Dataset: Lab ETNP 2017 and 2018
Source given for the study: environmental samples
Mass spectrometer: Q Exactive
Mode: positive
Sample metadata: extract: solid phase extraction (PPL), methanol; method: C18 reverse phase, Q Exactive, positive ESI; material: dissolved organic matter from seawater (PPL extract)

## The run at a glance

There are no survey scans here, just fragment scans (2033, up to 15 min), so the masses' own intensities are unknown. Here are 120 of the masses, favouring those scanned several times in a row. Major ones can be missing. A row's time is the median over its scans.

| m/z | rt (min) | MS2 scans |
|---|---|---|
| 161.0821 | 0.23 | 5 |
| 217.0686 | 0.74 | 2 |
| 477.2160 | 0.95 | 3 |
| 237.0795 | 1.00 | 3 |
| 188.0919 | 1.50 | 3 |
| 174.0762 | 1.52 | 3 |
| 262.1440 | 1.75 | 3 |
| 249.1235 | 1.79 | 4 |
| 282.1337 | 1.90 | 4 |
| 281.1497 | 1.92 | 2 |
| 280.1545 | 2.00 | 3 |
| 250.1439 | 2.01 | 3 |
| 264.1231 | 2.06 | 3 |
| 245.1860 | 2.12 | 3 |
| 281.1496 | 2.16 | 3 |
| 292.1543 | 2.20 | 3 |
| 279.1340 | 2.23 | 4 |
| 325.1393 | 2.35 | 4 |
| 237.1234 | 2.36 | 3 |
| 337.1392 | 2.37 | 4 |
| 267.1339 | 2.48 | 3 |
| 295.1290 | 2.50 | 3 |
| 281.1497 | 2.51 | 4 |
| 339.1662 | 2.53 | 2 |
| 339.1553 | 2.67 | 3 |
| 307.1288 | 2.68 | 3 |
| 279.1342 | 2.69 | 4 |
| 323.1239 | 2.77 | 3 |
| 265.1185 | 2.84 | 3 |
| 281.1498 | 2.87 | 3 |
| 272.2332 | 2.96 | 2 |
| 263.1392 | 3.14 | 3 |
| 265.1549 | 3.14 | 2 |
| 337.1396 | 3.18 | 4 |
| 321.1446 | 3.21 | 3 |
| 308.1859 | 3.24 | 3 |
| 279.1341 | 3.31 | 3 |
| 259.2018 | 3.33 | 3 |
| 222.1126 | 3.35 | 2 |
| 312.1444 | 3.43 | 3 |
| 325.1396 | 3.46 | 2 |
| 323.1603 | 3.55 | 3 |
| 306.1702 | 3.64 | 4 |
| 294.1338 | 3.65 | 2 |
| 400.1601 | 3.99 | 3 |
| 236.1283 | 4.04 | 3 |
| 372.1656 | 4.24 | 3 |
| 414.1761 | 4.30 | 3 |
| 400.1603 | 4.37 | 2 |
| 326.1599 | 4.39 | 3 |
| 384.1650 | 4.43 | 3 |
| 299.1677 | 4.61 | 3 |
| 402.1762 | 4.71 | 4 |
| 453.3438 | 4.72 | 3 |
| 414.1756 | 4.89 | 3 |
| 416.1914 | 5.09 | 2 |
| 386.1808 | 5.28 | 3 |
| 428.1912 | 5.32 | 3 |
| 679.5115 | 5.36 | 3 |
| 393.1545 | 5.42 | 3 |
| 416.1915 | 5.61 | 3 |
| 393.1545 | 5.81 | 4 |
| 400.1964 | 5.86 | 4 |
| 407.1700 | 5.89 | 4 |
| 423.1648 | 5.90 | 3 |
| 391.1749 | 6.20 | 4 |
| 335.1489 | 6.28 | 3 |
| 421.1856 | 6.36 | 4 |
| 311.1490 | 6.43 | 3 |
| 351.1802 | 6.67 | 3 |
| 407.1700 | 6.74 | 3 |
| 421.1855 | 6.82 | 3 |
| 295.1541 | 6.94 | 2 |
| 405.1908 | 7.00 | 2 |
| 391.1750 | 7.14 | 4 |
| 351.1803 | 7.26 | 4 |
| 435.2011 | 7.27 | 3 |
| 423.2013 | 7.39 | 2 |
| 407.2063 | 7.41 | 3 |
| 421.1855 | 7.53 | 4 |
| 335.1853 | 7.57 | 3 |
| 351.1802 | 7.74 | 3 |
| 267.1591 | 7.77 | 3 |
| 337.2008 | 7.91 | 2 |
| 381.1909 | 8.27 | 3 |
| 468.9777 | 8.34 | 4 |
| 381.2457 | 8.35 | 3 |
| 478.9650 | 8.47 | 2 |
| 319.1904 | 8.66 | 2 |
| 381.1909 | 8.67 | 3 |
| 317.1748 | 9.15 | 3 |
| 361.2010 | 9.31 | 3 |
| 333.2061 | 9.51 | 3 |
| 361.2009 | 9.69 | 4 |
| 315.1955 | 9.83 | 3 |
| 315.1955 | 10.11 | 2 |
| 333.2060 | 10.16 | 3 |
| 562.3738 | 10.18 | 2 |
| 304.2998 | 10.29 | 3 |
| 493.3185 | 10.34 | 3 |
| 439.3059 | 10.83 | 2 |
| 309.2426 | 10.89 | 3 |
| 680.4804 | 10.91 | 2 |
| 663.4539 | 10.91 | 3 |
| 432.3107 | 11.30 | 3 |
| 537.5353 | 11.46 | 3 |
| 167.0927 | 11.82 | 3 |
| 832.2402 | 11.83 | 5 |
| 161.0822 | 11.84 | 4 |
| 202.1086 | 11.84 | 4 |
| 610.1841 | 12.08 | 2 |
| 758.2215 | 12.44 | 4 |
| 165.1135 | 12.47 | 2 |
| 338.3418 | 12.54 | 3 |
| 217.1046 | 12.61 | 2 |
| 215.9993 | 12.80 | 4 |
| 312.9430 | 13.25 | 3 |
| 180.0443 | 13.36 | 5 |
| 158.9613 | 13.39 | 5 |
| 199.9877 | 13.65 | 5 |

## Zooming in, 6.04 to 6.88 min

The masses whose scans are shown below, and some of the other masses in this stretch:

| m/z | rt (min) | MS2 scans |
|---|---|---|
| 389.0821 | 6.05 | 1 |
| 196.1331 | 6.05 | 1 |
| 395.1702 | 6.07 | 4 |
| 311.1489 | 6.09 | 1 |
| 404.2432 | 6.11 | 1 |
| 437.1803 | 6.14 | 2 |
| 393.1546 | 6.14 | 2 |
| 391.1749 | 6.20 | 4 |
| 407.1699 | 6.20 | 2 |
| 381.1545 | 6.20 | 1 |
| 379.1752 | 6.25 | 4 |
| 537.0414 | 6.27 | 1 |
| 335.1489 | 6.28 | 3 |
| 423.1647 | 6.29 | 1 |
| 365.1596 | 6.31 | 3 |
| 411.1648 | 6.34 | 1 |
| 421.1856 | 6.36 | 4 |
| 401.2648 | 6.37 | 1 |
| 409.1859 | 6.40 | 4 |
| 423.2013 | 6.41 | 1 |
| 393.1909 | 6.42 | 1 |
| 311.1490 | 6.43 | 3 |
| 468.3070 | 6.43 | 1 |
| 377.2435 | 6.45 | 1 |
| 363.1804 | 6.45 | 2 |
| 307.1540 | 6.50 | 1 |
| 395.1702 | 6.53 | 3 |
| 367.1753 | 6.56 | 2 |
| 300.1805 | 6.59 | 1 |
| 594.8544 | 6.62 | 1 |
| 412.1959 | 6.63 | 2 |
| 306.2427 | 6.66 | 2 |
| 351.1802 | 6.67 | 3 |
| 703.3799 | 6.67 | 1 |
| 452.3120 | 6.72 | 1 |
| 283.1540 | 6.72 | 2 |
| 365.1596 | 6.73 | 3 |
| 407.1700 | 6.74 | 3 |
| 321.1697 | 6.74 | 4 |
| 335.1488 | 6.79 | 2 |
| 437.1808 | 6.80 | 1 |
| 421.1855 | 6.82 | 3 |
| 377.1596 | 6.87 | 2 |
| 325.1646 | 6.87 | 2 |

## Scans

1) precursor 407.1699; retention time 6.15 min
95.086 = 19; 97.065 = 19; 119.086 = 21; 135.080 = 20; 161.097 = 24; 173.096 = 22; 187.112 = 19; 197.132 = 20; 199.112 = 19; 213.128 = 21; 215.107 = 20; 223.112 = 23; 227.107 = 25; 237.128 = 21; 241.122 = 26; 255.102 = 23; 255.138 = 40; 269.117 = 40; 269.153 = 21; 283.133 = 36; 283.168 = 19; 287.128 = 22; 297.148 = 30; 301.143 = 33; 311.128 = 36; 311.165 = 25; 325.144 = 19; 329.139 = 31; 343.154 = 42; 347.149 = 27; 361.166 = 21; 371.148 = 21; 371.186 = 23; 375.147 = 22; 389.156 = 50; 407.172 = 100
Ion C21H27O8+, likely [M+H]+ of C21H26O8; structure open.
Fragment ions: 95.086 = C7H11+; 97.065 = C6H9O+; 119.086 = C9H11+; 135.080 = C9H11O+; 161.097 = C11H13O+; 173.096 = C12H13O+; 187.112 = C13H15O+; 197.132 = C15H17+; 199.112 = C14H15O+; 213.128 = C15H17O+; 215.107 = C14H15O2+; 223.112 = C16H15O+; 227.107 = C15H15O2+; 237.128 = C17H17O+; 241.122 = C16H17O2+; 255.102 = C16H15O3+; 255.138 = C17H19O2+; 269.117 = C17H17O3+; 269.153 = C18H21O2+; 283.133 = C18H19O3+; 287.128 = C17H19O4+; 297.148 = C19H21O3+; 301.143 = C18H21O4+; 311.128 = C19H19O4+; 311.165 = C20H23O3+ (CH4O5 lost); 325.144 = C20H21O4+; 329.139 = C19H21O5+ (C2H6O3 lost); 343.154 = C20H23O5+ (CH2O2 + H2O lost); 347.149 = C19H23O6+ (C2H4O2 lost); 371.148 = C21H23O6+ (2 H2O lost); 407.172 = C21H27O8+ precursor

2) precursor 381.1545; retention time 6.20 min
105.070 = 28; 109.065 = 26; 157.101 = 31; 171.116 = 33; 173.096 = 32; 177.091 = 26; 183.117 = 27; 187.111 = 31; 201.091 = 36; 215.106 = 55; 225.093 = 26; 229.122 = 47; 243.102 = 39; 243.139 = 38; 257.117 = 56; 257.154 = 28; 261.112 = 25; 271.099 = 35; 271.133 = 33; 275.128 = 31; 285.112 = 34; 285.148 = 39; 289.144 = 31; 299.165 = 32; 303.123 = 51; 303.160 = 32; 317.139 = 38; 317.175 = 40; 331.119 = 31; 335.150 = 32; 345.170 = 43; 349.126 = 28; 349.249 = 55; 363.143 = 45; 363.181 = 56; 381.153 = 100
Best ion formula, uncertain: C19H25O8+.
Fragment ions: 105.070 = C8H9+; 109.065 = C7H9O+; 157.101 = C12H13+; 171.116 = C13H15+; 173.096 = C12H13O+; 177.091 = C11H13O2+; 183.117 = C14H15+; 187.111 = C13H15O+; 201.091 = C13H13O2+; 215.106 = C14H15O2+; 229.122 = C15H17O2+; 243.102 = C15H15O3+; 243.139 = C16H19O2+; 257.117 = C16H17O3+; 257.154 = C17H21O2+; 261.112 = C15H17O4+; 271.133 = C17H19O3+; 275.128 = C16H19O4+; 285.112 = C17H17O4+; 285.148 = C18H21O3+ (CH4O5 lost); 289.144 = C17H21O4+ (C2H4O4 lost); 303.123 = C17H19O5+ (C2H6O3 lost); 303.160 = C18H23O4+ (CH2O4 lost); 317.139 = C18H21O5+ (CH2O2 + H2O lost); 331.119 = C18H19O6+; 335.150 = C18H23O6+ (CH2O2 lost); 381.153 = C19H25O8+ precursor

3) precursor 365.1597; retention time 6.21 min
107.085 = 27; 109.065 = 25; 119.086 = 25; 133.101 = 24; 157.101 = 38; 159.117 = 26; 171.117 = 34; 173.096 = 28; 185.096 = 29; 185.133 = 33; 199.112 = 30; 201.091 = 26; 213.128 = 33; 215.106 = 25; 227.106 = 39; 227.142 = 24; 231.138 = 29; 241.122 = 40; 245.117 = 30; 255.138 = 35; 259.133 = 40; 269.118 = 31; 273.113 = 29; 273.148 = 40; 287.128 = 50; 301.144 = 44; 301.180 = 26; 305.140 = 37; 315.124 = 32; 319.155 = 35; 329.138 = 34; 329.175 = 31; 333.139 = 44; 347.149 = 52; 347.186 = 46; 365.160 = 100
Ion C19H25O7+, likely [M+H]+ of C19H24O7; structure open.
Fragment ions: 107.085 = C8H11+; 109.065 = C7H9O+; 119.086 = C9H11+; 133.101 = C10H13+; 157.101 = C12H13+; 159.117 = C12H15+; 171.117 = C13H15+; 173.096 = C12H13O+; 185.096 = C13H13O+; 185.133 = C14H17+; 199.112 = C14H15O+; 201.091 = C13H13O2+; 213.128 = C15H17O+; 215.106 = C14H15O2+; 227.106 = C15H15O2+; 227.142 = C16H19O+; 231.138 = C15H19O2+; 241.122 = C16H17O2+; 245.117 = C15H17O3+; 255.138 = C17H19O2+; 259.133 = C16H19O3+; 269.118 = C17H17O3+; 273.148 = C17H21O3+ (C2H4O4 lost); 287.128 = C17H19O4+ (C2H6O3 lost); 301.144 = C18H21O4+ (CH2O2 + H2O lost); 315.124 = C18H19O5+; 319.155 = C18H23O5+ (CH2O2 lost); 329.138 = C19H21O5+ (2 H2O lost); 347.149 = C19H23O6+ (H2O lost); 365.160 = C19H25O7+ precursor

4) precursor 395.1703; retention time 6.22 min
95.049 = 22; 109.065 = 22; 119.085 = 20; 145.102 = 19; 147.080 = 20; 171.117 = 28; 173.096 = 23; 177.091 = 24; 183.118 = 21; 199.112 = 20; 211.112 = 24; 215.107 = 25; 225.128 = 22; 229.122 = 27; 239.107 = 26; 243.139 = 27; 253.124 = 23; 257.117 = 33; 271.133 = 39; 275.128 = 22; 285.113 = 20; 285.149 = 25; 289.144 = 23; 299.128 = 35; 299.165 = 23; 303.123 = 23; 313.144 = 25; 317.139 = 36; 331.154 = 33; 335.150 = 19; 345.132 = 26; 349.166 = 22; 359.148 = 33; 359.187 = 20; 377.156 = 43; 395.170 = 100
Ion C20H27O8+, likely [M+H]+ of C20H26O8; structure open.
Fragment ions: 95.049 = C6H7O+; 109.065 = C7H9O+; 119.085 = C9H11+; 145.102 = C11H13+; 147.080 = C10H11O+; 171.117 = C13H15+; 173.096 = C12H13O+; 177.091 = C11H13O2+; 183.118 = C14H15+; 199.112 = C14H15O+; 211.112 = C15H15O+; 215.107 = C14H15O2+; 225.128 = C16H17O+; 229.122 = C15H17O2+; 243.139 = C16H19O2+; 257.117 = C16H17O3+; 271.133 = C17H19O3+; 275.128 = C16H19O4+; 285.113 = C17H17O4+; 285.149 = C18H21O3+; 289.144 = C17H21O4+; 299.128 = C18H19O4+; 299.165 = C19H23O3+ (CH4O5 lost); 303.123 = C17H19O5+ (C3H8O3 lost); 313.144 = C19H21O4+; 317.139 = C18H21O5+ (C2H6O3 lost); 331.154 = C19H23O5+ (CH2O2 + H2O lost); 335.150 = C18H23O6+ (C2H4O2 lost); 349.166 = C19H25O6+ (CH2O2 lost); 359.148 = C20H23O6+ (2 H2O lost); 395.170 = C20H27O8+ precursor

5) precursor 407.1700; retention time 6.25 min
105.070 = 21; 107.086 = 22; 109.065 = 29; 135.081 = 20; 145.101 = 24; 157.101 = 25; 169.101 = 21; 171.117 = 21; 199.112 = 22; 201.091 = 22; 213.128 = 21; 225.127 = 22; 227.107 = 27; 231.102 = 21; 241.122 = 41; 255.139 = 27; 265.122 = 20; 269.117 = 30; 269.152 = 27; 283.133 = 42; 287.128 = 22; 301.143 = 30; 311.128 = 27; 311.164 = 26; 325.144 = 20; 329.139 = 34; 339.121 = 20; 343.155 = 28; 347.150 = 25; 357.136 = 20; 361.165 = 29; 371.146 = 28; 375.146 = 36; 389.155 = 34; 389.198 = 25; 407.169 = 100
Ion C21H27O8+, likely [M+H]+ of C21H26O8; structure open.
Fragment ions: 105.070 = C8H9+; 107.086 = C8H11+; 109.065 = C7H9O+; 135.081 = C9H11O+; 145.101 = C11H13+; 157.101 = C12H13+; 169.101 = C13H13+; 171.117 = C13H15+; 199.112 = C14H15O+; 201.091 = C13H13O2+; 213.128 = C15H17O+; 225.127 = C16H17O+; 227.107 = C15H15O2+; 231.102 = C14H15O3+; 241.122 = C16H17O2+; 255.139 = C17H19O2+; 265.122 = C18H17O2+; 269.117 = C17H17O3+; 283.133 = C18H19O3+; 287.128 = C17H19O4+; 301.143 = C18H21O4+; 311.128 = C19H19O4+; 311.164 = C20H23O3+ (CH4O5 lost); 325.144 = C20H21O4+; 329.139 = C19H21O5+ (C2H6O3 lost); 343.155 = C20H23O5+ (CH2O2 + H2O lost); 347.150 = C19H23O6+ (C2H4O2 lost); 361.165 = C20H25O6+ (CH2O2 lost); 407.169 = C21H27O8+ precursor

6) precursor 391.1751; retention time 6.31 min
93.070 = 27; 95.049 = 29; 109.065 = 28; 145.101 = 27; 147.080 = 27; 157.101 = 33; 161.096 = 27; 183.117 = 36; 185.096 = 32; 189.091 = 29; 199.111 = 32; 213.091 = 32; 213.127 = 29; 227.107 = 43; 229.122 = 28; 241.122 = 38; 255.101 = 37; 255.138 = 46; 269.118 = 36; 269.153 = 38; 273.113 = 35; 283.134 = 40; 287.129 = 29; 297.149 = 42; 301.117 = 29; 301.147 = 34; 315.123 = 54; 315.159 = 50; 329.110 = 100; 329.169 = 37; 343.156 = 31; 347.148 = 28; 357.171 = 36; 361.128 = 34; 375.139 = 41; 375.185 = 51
Ion C21H27O7+, likely [M+H]+ of C21H26O7; structure open.
Fragment ions: 93.070 = C7H9+; 95.049 = C6H7O+; 109.065 = C7H9O+; 145.101 = C11H13+; 147.080 = C10H11O+; 157.101 = C12H13+; 161.096 = C11H13O+; 183.117 = C14H15+; 185.096 = C13H13O+; 189.091 = C12H13O2+; 199.111 = C14H15O+; 213.091 = C14H13O2+; 213.127 = C15H17O+; 227.107 = C15H15O2+; 229.122 = C15H17O2+; 241.122 = C16H17O2+; 255.138 = C17H19O2+; 269.118 = C17H17O3+; 273.113 = C16H17O4+; 283.134 = C18H19O3+; 287.129 = C17H19O4+; 297.149 = C19H21O3+ (C2H6O4 lost); 315.123 = C18H19O5+ (C3H8O2 lost); 315.159 = C19H23O4+ (C2H4O3 lost); 347.148 = C19H23O6+ (C2H4O lost); 361.128 = C19H21O7+ (C2H6 lost)

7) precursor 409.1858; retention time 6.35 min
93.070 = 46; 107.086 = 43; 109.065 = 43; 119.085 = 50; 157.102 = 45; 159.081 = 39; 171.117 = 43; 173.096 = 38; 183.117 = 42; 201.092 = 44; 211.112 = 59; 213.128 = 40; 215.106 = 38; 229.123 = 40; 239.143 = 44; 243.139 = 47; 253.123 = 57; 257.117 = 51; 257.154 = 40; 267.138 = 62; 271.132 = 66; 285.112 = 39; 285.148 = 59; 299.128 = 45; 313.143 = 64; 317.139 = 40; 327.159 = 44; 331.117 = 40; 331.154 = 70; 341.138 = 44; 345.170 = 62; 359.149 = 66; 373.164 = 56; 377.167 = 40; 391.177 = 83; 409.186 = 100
Ion C21H29O8+, likely [M+H]+ of C21H28O8; structure open.
Fragment ions: 93.070 = C7H9+; 107.086 = C8H11+; 109.065 = C7H9O+; 119.085 = C9H11+; 157.102 = C12H13+; 159.081 = C11H11O+; 171.117 = C13H15+; 173.096 = C12H13O+; 183.117 = C14H15+; 201.092 = C13H13O2+; 211.112 = C15H15O+; 213.128 = C15H17O+; 215.106 = C14H15O2+; 229.123 = C15H17O2+; 239.143 = C17H19O+; 243.139 = C16H19O2+; 257.117 = C16H17O3+; 257.154 = C17H21O2+; 267.138 = C18H19O2+; 271.132 = C17H19O3+; 285.148 = C18H21O3+; 299.128 = C18H19O4+; 317.139 = C18H21O5+ (C3H8O3 lost); 327.159 = C20H23O4+; 331.154 = C19H23O5+ (C2H6O3 lost); 341.138 = C20H21O5+; 345.170 = C20H25O5+ (CH2O2 + H2O lost); 359.149 = C20H23O6+; 373.164 = C21H25O6+ (2 H2O lost); 409.186 = C21H29O8+ precursor

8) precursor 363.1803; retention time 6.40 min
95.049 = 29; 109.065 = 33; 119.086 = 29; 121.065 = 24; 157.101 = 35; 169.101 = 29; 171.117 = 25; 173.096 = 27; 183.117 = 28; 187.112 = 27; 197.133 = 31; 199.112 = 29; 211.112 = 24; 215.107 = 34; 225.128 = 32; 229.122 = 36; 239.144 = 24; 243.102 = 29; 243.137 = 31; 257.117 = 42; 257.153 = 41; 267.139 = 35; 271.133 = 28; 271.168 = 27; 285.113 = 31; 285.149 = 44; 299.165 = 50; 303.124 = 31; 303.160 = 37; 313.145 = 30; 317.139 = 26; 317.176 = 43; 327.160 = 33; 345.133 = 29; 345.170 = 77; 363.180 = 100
Ion formula C20H27O6+; adduct and structure open. A better scan would help confirm this.
Fragment ions: 95.049 = C6H7O+; 109.065 = C7H9O+; 119.086 = C9H11+; 121.065 = C8H9O+; 157.101 = C12H13+; 169.101 = C13H13+; 171.117 = C13H15+; 173.096 = C12H13O+; 183.117 = C14H15+; 187.112 = C13H15O+; 197.133 = C15H17+; 199.112 = C14H15O+; 211.112 = C15H15O+; 215.107 = C14H15O2+; 225.128 = C16H17O+; 229.122 = C15H17O2+; 239.144 = C17H19O+; 243.102 = C15H15O3+; 243.137 = C16H19O2+; 257.117 = C16H17O3+; 267.139 = C18H19O2+; 271.133 = C17H19O3+ (C3H8O3 lost); 285.113 = C17H17O4+; 285.149 = C18H21O3+ (C2H6O3 lost); 299.165 = C19H23O3+ (CH2O2 + H2O lost); 303.160 = C18H23O4+ (C2H4O2 lost); 313.145 = C19H21O4+; 317.139 = C18H21O5+ (C2H6O lost); 317.176 = C19H25O4+ (CH2O2 lost); 327.160 = C20H23O4+ (2 H2O lost); 345.170 = C20H25O5+ (H2O lost); 363.180 = C20H27O6+ precursor

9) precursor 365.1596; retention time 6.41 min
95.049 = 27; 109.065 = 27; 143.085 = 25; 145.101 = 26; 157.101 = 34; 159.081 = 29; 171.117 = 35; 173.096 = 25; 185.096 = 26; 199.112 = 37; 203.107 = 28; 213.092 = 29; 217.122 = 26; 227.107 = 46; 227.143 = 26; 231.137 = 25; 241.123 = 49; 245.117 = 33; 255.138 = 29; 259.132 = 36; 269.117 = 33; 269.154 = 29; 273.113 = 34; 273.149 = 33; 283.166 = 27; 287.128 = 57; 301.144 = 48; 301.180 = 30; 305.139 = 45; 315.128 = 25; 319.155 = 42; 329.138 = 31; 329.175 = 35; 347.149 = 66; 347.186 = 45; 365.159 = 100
Ion C19H25O7+, likely [M+H]+ of C19H24O7; structure open.
Fragment ions: 95.049 = C6H7O+; 109.065 = C7H9O+; 143.085 = C11H11+; 145.101 = C11H13+; 157.101 = C12H13+; 159.081 = C11H11O+; 171.117 = C13H15+; 173.096 = C12H13O+; 185.096 = C13H13O+; 199.112 = C14H15O+; 203.107 = C13H15O2+; 213.092 = C14H13O2+; 217.122 = C14H17O2+; 227.107 = C15H15O2+; 227.143 = C16H19O+; 231.137 = C15H19O2+; 241.123 = C16H17O2+; 245.117 = C15H17O3+; 255.138 = C17H19O2+; 269.117 = C17H17O3+; 269.154 = C18H21O2+ (CH4O5 lost); 273.113 = C16H17O4+ (C3H8O3 lost); 273.149 = C17H21O3+ (C2H4O4 lost); 287.128 = C17H19O4+ (C2H6O3 lost); 301.144 = C18H21O4+ (CH2O2 + H2O lost); 305.139 = C17H21O5+ (C2H4O2 lost); 319.155 = C18H23O5+ (CH2O2 lost); 329.138 = C19H21O5+ (2 H2O lost); 347.149 = C19H23O6+ (H2O lost); 365.159 = C19H25O7+ precursor

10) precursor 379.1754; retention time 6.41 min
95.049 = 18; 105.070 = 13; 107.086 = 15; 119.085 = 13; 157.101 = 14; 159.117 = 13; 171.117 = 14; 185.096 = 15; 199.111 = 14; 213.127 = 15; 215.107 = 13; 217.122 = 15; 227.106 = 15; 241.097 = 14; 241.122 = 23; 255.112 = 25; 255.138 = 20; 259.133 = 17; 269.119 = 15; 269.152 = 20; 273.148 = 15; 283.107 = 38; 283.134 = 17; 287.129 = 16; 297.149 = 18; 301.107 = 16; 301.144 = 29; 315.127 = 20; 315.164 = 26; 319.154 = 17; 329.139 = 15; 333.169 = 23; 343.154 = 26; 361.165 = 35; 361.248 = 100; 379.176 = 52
Ion C20H27O7+, likely [M+H]+ of C20H26O7; structure open.
Fragment ions: 95.049 = C6H7O+; 105.070 = C8H9+; 107.086 = C8H11+; 119.085 = C9H11+; 157.101 = C12H13+; 159.117 = C12H15+; 171.117 = C13H15+; 185.096 = C13H13O+; 199.111 = C14H15O+; 213.127 = C15H17O+; 215.107 = C14H15O2+; 217.122 = C14H17O2+; 241.122 = C16H17O2+; 255.138 = C17H19O2+; 259.133 = C16H19O3+; 283.134 = C18H19O3+; 287.129 = C17H19O4+ (C3H8O3 lost); 297.149 = C19H21O3+; 301.107 = C17H17O5+; 301.144 = C18H21O4+ (C2H6O3 lost); 319.154 = C18H23O5+ (C2H4O2 lost); 329.139 = C19H21O5+; 333.169 = C19H25O5+ (CH2O2 lost); 343.154 = C20H23O5+ (2 H2O lost); 361.165 = C20H25O6+ (H2O lost); 379.176 = C20H27O7+ precursor

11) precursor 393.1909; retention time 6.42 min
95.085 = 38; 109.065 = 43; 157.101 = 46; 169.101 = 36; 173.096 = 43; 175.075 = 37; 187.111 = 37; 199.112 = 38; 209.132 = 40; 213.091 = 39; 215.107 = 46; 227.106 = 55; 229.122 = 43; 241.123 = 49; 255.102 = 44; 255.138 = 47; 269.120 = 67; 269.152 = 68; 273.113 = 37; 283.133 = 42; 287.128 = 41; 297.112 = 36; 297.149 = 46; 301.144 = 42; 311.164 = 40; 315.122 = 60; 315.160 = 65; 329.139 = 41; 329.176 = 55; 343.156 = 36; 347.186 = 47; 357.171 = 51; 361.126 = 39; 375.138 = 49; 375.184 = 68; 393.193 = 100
Ion C21H29O7+, likely [M+H]+ of C21H28O7; structure open.
Fragment ions: 95.085 = C7H11+; 109.065 = C7H9O+; 157.101 = C12H13+; 169.101 = C13H13+; 173.096 = C12H13O+; 175.075 = C11H11O2+; 187.111 = C13H15O+; 199.112 = C14H15O+; 209.132 = C16H17+; 213.091 = C14H13O2+; 215.107 = C14H15O2+; 227.106 = C15H15O2+; 229.122 = C15H17O2+; 241.123 = C16H17O2+; 255.138 = C17H19O2+; 273.113 = C16H17O4+; 283.133 = C18H19O3+; 287.128 = C17H19O4+; 297.112 = C18H17O4+; 297.149 = C19H21O3+; 301.144 = C18H21O4+ (C3H8O3 lost); 311.164 = C20H23O3+; 315.122 = C18H19O5+; 315.160 = C19H23O4+ (C2H6O3 lost); 329.139 = C19H21O5+; 329.176 = C20H25O4+ (CH2O2 + H2O lost); 347.186 = C20H27O5+ (CH2O2 lost); 393.193 = C21H29O7+ precursor

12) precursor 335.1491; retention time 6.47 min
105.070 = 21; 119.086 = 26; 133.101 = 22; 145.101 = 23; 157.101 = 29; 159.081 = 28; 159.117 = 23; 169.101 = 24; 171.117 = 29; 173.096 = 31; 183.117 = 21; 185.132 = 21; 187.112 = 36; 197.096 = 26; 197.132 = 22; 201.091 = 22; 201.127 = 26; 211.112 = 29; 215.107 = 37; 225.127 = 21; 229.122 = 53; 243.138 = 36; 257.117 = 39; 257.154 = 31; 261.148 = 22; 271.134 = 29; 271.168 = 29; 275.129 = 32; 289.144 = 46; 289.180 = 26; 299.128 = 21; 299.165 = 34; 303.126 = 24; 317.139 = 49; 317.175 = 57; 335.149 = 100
Ion C18H23O6+, likely [M+H]+ of C18H22O6; structure open.
Fragment ions: 105.070 = C8H9+; 119.086 = C9H11+; 133.101 = C10H13+; 145.101 = C11H13+; 157.101 = C12H13+; 159.081 = C11H11O+; 159.117 = C12H15+; 169.101 = C13H13+; 171.117 = C13H15+; 173.096 = C12H13O+; 183.117 = C14H15+; 185.132 = C14H17+; 187.112 = C13H15O+; 197.096 = C14H13O+; 197.132 = C15H17+; 201.091 = C13H13O2+; 201.127 = C14H17O+; 211.112 = C15H15O+; 215.107 = C14H15O2+; 225.127 = C16H17O+; 229.122 = C15H17O2+; 243.138 = C16H19O2+ (C2H4O4 lost); 257.117 = C16H17O3+ (C2H6O3 lost); 257.154 = C17H21O2+ (CH2O4 lost); 261.148 = C16H21O3+ (C2H2O3 lost); 289.144 = C17H21O4+ (CH2O2 lost); 299.128 = C18H19O4+ (2 H2O lost); 317.139 = C18H21O5+ (H2O lost); 335.149 = C18H23O6+ precursor

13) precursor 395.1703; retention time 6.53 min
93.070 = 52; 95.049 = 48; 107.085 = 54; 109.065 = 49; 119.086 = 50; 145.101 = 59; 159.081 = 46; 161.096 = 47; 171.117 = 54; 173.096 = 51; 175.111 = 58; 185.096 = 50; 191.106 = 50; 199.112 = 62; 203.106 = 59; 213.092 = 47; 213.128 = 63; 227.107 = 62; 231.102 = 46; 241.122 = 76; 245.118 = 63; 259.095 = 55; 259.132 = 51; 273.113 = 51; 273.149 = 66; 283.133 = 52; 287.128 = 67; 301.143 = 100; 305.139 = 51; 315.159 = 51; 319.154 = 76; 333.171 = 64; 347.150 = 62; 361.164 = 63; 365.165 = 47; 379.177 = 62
Ion C20H27O8+, likely [M+H]+ of C20H26O8; structure open.
Fragment ions: 93.070 = C7H9+; 95.049 = C6H7O+; 107.085 = C8H11+; 109.065 = C7H9O+; 119.086 = C9H11+; 145.101 = C11H13+; 159.081 = C11H11O+; 161.096 = C11H13O+; 171.117 = C13H15+; 173.096 = C12H13O+; 175.111 = C12H15O+; 185.096 = C13H13O+; 191.106 = C12H15O2+; 199.112 = C14H15O+; 203.106 = C13H15O2+; 213.092 = C14H13O2+; 213.128 = C15H17O+; 227.107 = C15H15O2+; 231.102 = C14H15O3+; 241.122 = C16H17O2+; 245.118 = C15H17O3+; 273.113 = C16H17O4+; 273.149 = C17H21O3+; 283.133 = C18H19O3+; 287.128 = C17H19O4+; 301.143 = C18H21O4+ (C2H6O4 lost); 305.139 = C17H21O5+ (C3H6O3 lost); 315.159 = C19H23O4+ (CH4O4 lost); 319.154 = C18H23O5+ (C2H4O3 lost); 333.171 = C19H25O5+ (CH2O3 lost); 347.150 = C19H23O6+ (CH4O2 lost)

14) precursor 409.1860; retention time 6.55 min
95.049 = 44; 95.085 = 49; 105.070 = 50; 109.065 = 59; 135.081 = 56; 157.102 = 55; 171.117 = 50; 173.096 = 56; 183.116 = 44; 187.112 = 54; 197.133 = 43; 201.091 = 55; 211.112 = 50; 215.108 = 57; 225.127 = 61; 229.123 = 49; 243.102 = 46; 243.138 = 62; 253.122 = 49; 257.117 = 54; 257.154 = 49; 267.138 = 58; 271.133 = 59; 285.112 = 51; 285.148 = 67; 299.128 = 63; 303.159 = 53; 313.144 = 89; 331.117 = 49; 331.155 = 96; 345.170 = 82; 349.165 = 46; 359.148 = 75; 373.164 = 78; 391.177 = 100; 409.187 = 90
Ion C21H29O8+, likely [M+H]+ of C21H28O8; structure open.
Fragment ions: 95.049 = C6H7O+; 95.085 = C7H11+; 105.070 = C8H9+; 109.065 = C7H9O+; 135.081 = C9H11O+; 157.102 = C12H13+; 171.117 = C13H15+; 173.096 = C12H13O+; 183.116 = C14H15+; 187.112 = C13H15O+; 197.133 = C15H17+; 201.091 = C13H13O2+; 211.112 = C15H15O+; 215.108 = C14H15O2+; 225.127 = C16H17O+; 229.123 = C15H17O2+; 243.102 = C15H15O3+; 243.138 = C16H19O2+; 257.117 = C16H17O3+; 257.154 = C17H21O2+; 267.138 = C18H19O2+; 271.133 = C17H19O3+; 285.148 = C18H21O3+; 299.128 = C18H19O4+; 303.159 = C18H23O4+; 313.144 = C19H21O4+; 331.117 = C18H19O6+; 331.155 = C19H23O5+ (C2H6O3 lost); 345.170 = C20H25O5+ (CH2O2 + H2O lost); 349.165 = C19H25O6+ (C2H4O2 lost); 359.148 = C20H23O6+; 409.187 = C21H29O8+ precursor

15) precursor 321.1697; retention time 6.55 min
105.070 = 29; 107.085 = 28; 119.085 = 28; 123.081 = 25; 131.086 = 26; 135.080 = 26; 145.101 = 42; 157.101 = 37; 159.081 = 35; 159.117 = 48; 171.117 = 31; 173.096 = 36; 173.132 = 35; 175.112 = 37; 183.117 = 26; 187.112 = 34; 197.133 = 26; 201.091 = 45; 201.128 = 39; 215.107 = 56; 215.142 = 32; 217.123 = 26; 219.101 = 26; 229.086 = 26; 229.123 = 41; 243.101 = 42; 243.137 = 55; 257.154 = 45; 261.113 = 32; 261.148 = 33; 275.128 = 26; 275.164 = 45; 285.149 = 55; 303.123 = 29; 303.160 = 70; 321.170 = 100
Ion C18H25O5+, likely [M+H]+ of C18H24O5; structure open.
Fragment ions: 105.070 = C8H9+; 107.085 = C8H11+; 119.085 = C9H11+; 123.081 = C8H11O+; 131.086 = C10H11+; 135.080 = C9H11O+; 145.101 = C11H13+; 157.101 = C12H13+; 159.081 = C11H11O+; 159.117 = C12H15+; 171.117 = C13H15+; 173.096 = C12H13O+; 173.132 = C13H17+; 175.112 = C12H15O+; 183.117 = C14H15+; 187.112 = C13H15O+; 197.133 = C15H17+; 201.091 = C13H13O2+; 201.128 = C14H17O+; 215.107 = C14H15O2+; 217.123 = C14H17O2+; 219.101 = C13H15O3+; 229.123 = C15H17O2+ (C3H8O3 lost); 243.101 = C15H15O3+; 243.137 = C16H19O2+ (C2H6O3 lost); 257.154 = C17H21O2+ (CH2O2 + H2O lost); 261.113 = C15H17O4+ (C3H8O lost); 261.148 = C16H21O3+ (C2H4O2 lost); 275.128 = C16H19O4+ (C2H6O lost); 275.164 = C17H23O3+ (CH2O2 lost); 285.149 = C18H21O3+ (2 H2O lost); 303.160 = C18H23O4+ (H2O lost); 321.170 = C18H25O5+ precursor

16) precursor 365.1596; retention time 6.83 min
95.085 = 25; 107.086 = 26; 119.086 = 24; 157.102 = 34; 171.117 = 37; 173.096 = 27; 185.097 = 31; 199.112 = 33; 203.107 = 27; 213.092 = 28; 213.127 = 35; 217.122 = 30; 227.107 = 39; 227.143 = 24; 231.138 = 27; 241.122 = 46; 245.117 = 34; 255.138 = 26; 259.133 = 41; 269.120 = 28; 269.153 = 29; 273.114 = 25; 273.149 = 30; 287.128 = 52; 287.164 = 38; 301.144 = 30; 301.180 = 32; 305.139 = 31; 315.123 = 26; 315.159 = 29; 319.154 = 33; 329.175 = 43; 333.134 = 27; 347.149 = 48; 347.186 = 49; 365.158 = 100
Ion C19H25O7+, likely [M+H]+ of C19H24O7; structure open.
Fragment ions: 95.085 = C7H11+; 107.086 = C8H11+; 119.086 = C9H11+; 157.102 = C12H13+; 171.117 = C13H15+; 173.096 = C12H13O+; 185.097 = C13H13O+; 199.112 = C14H15O+; 203.107 = C13H15O2+; 213.092 = C14H13O2+; 213.127 = C15H17O+; 217.122 = C14H17O2+; 227.107 = C15H15O2+; 227.143 = C16H19O+; 231.138 = C15H19O2+; 241.122 = C16H17O2+; 245.117 = C15H17O3+; 255.138 = C17H19O2+; 259.133 = C16H19O3+; 273.149 = C17H21O3+ (C2H4O4 lost); 287.128 = C17H19O4+ (C2H6O3 lost); 287.164 = C18H23O3+ (CH2O4 lost); 301.144 = C18H21O4+ (CH2O2 + H2O lost); 305.139 = C17H21O5+ (C2H4O2 lost); 315.123 = C18H19O5+; 319.154 = C18H23O5+ (CH2O2 lost); 333.134 = C18H21O6+ (CH4O lost); 347.149 = C19H23O6+ (H2O lost); 365.158 = C19H25O7+ precursor

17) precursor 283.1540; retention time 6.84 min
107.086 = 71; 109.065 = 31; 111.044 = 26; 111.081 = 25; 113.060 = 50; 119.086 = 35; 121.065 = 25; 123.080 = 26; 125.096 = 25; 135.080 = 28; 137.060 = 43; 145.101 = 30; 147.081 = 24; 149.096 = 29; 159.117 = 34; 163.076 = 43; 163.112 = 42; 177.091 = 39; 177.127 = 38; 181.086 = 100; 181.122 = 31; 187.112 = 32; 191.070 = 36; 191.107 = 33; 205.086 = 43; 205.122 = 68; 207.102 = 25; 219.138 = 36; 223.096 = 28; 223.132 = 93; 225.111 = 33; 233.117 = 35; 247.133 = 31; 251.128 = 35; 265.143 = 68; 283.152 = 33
Ion C15H23O5+, likely [M+H]+ of C15H22O5; structure open.
Fragment ions: 107.086 = C8H11+; 109.065 = C7H9O+; 111.044 = C6H7O2+; 111.081 = C7H11O+; 113.060 = C6H9O2+; 119.086 = C9H11+; 121.065 = C8H9O+; 123.080 = C8H11O+; 125.096 = C8H13O+; 135.080 = C9H11O+; 137.060 = C8H9O2+; 145.101 = C11H13+; 147.081 = C10H11O+; 149.096 = C10H13O+; 159.117 = C12H15+; 163.076 = C10H11O2+; 163.112 = C11H15O+; 177.091 = C11H13O2+; 177.127 = C12H17O+; 181.086 = C10H13O3+; 181.122 = C11H17O2+; 187.112 = C13H15O+; 191.107 = C12H15O2+ (C3H8O3 lost); 205.086 = C12H13O3+; 205.122 = C13H17O2+ (C2H6O3 lost); 207.102 = C12H15O3+ (C3H8O2 lost); 219.138 = C14H19O2+ (CH2O2 + H2O lost); 223.096 = C12H15O4+ (C3H8O lost); 223.132 = C13H19O3+ (C2H4O2 lost); 225.111 = C12H17O4+ (C3H6O lost); 233.117 = C14H17O3+; 247.133 = C15H19O3+ (2 H2O lost); 251.128 = C14H19O4+ (CH4O lost); 265.143 = C15H21O4+ (H2O lost); 283.152 = C15H23O5+ precursor

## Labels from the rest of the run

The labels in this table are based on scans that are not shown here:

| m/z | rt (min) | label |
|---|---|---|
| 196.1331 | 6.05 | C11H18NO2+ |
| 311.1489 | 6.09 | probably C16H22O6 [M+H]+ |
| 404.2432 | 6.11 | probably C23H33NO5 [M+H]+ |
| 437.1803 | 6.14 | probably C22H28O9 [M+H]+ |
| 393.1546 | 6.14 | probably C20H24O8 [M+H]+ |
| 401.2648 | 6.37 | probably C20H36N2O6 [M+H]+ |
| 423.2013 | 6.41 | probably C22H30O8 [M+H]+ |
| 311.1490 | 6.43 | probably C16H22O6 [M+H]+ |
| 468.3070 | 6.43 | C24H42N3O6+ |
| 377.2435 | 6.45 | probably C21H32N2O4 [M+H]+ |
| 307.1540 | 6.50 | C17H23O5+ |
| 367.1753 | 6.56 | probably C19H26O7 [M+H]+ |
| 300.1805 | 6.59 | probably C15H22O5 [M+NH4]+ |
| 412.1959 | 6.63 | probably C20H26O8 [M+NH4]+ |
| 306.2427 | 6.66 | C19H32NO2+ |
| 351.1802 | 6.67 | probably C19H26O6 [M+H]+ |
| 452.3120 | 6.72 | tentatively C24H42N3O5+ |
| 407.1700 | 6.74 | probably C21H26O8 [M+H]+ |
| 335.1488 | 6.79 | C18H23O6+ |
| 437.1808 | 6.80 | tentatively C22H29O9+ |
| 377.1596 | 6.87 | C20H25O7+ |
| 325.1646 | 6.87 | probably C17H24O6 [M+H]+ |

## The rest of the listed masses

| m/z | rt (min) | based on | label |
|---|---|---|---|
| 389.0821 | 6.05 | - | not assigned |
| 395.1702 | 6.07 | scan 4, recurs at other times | probably C20H26O8 [M+H]+ (perhaps background, or a peak's tail) |
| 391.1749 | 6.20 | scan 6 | probably C21H26O7 [M+H]+ |
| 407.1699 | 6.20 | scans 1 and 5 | probably C21H26O8 [M+H]+ |
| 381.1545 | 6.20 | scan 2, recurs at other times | tentatively C19H25O8+ (perhaps background, or a peak's tail) |
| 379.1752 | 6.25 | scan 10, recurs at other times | probably C20H26O7 [M+H]+ (perhaps background, or a peak's tail) |
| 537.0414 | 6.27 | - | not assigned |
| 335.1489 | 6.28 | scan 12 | probably C18H22O6 [M+H]+ |
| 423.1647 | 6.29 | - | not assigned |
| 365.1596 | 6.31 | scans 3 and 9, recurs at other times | probably C19H24O7 [M+H]+ (perhaps background, or a peak's tail) |
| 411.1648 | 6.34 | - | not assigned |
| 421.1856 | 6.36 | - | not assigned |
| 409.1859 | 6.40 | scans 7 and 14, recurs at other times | probably C21H28O8 [M+H]+ (perhaps background, or a peak's tail) |
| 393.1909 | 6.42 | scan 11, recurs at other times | probably C21H28O7 [M+H]+ (perhaps background, or a peak's tail) |
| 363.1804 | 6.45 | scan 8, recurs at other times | probably C20H27O6+ (perhaps background, or a peak's tail) |
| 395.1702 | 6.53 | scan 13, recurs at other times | probably C20H26O8 [M+H]+ (perhaps background, or a peak's tail) |
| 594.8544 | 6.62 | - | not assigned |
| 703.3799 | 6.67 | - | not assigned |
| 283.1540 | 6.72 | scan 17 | probably C15H22O5 [M+H]+ |
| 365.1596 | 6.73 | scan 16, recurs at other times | probably C19H24O7 [M+H]+ (perhaps background, or a peak's tail) |
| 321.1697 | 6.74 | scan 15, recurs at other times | probably C18H24O5 [M+H]+ (perhaps background, or a peak's tail) |
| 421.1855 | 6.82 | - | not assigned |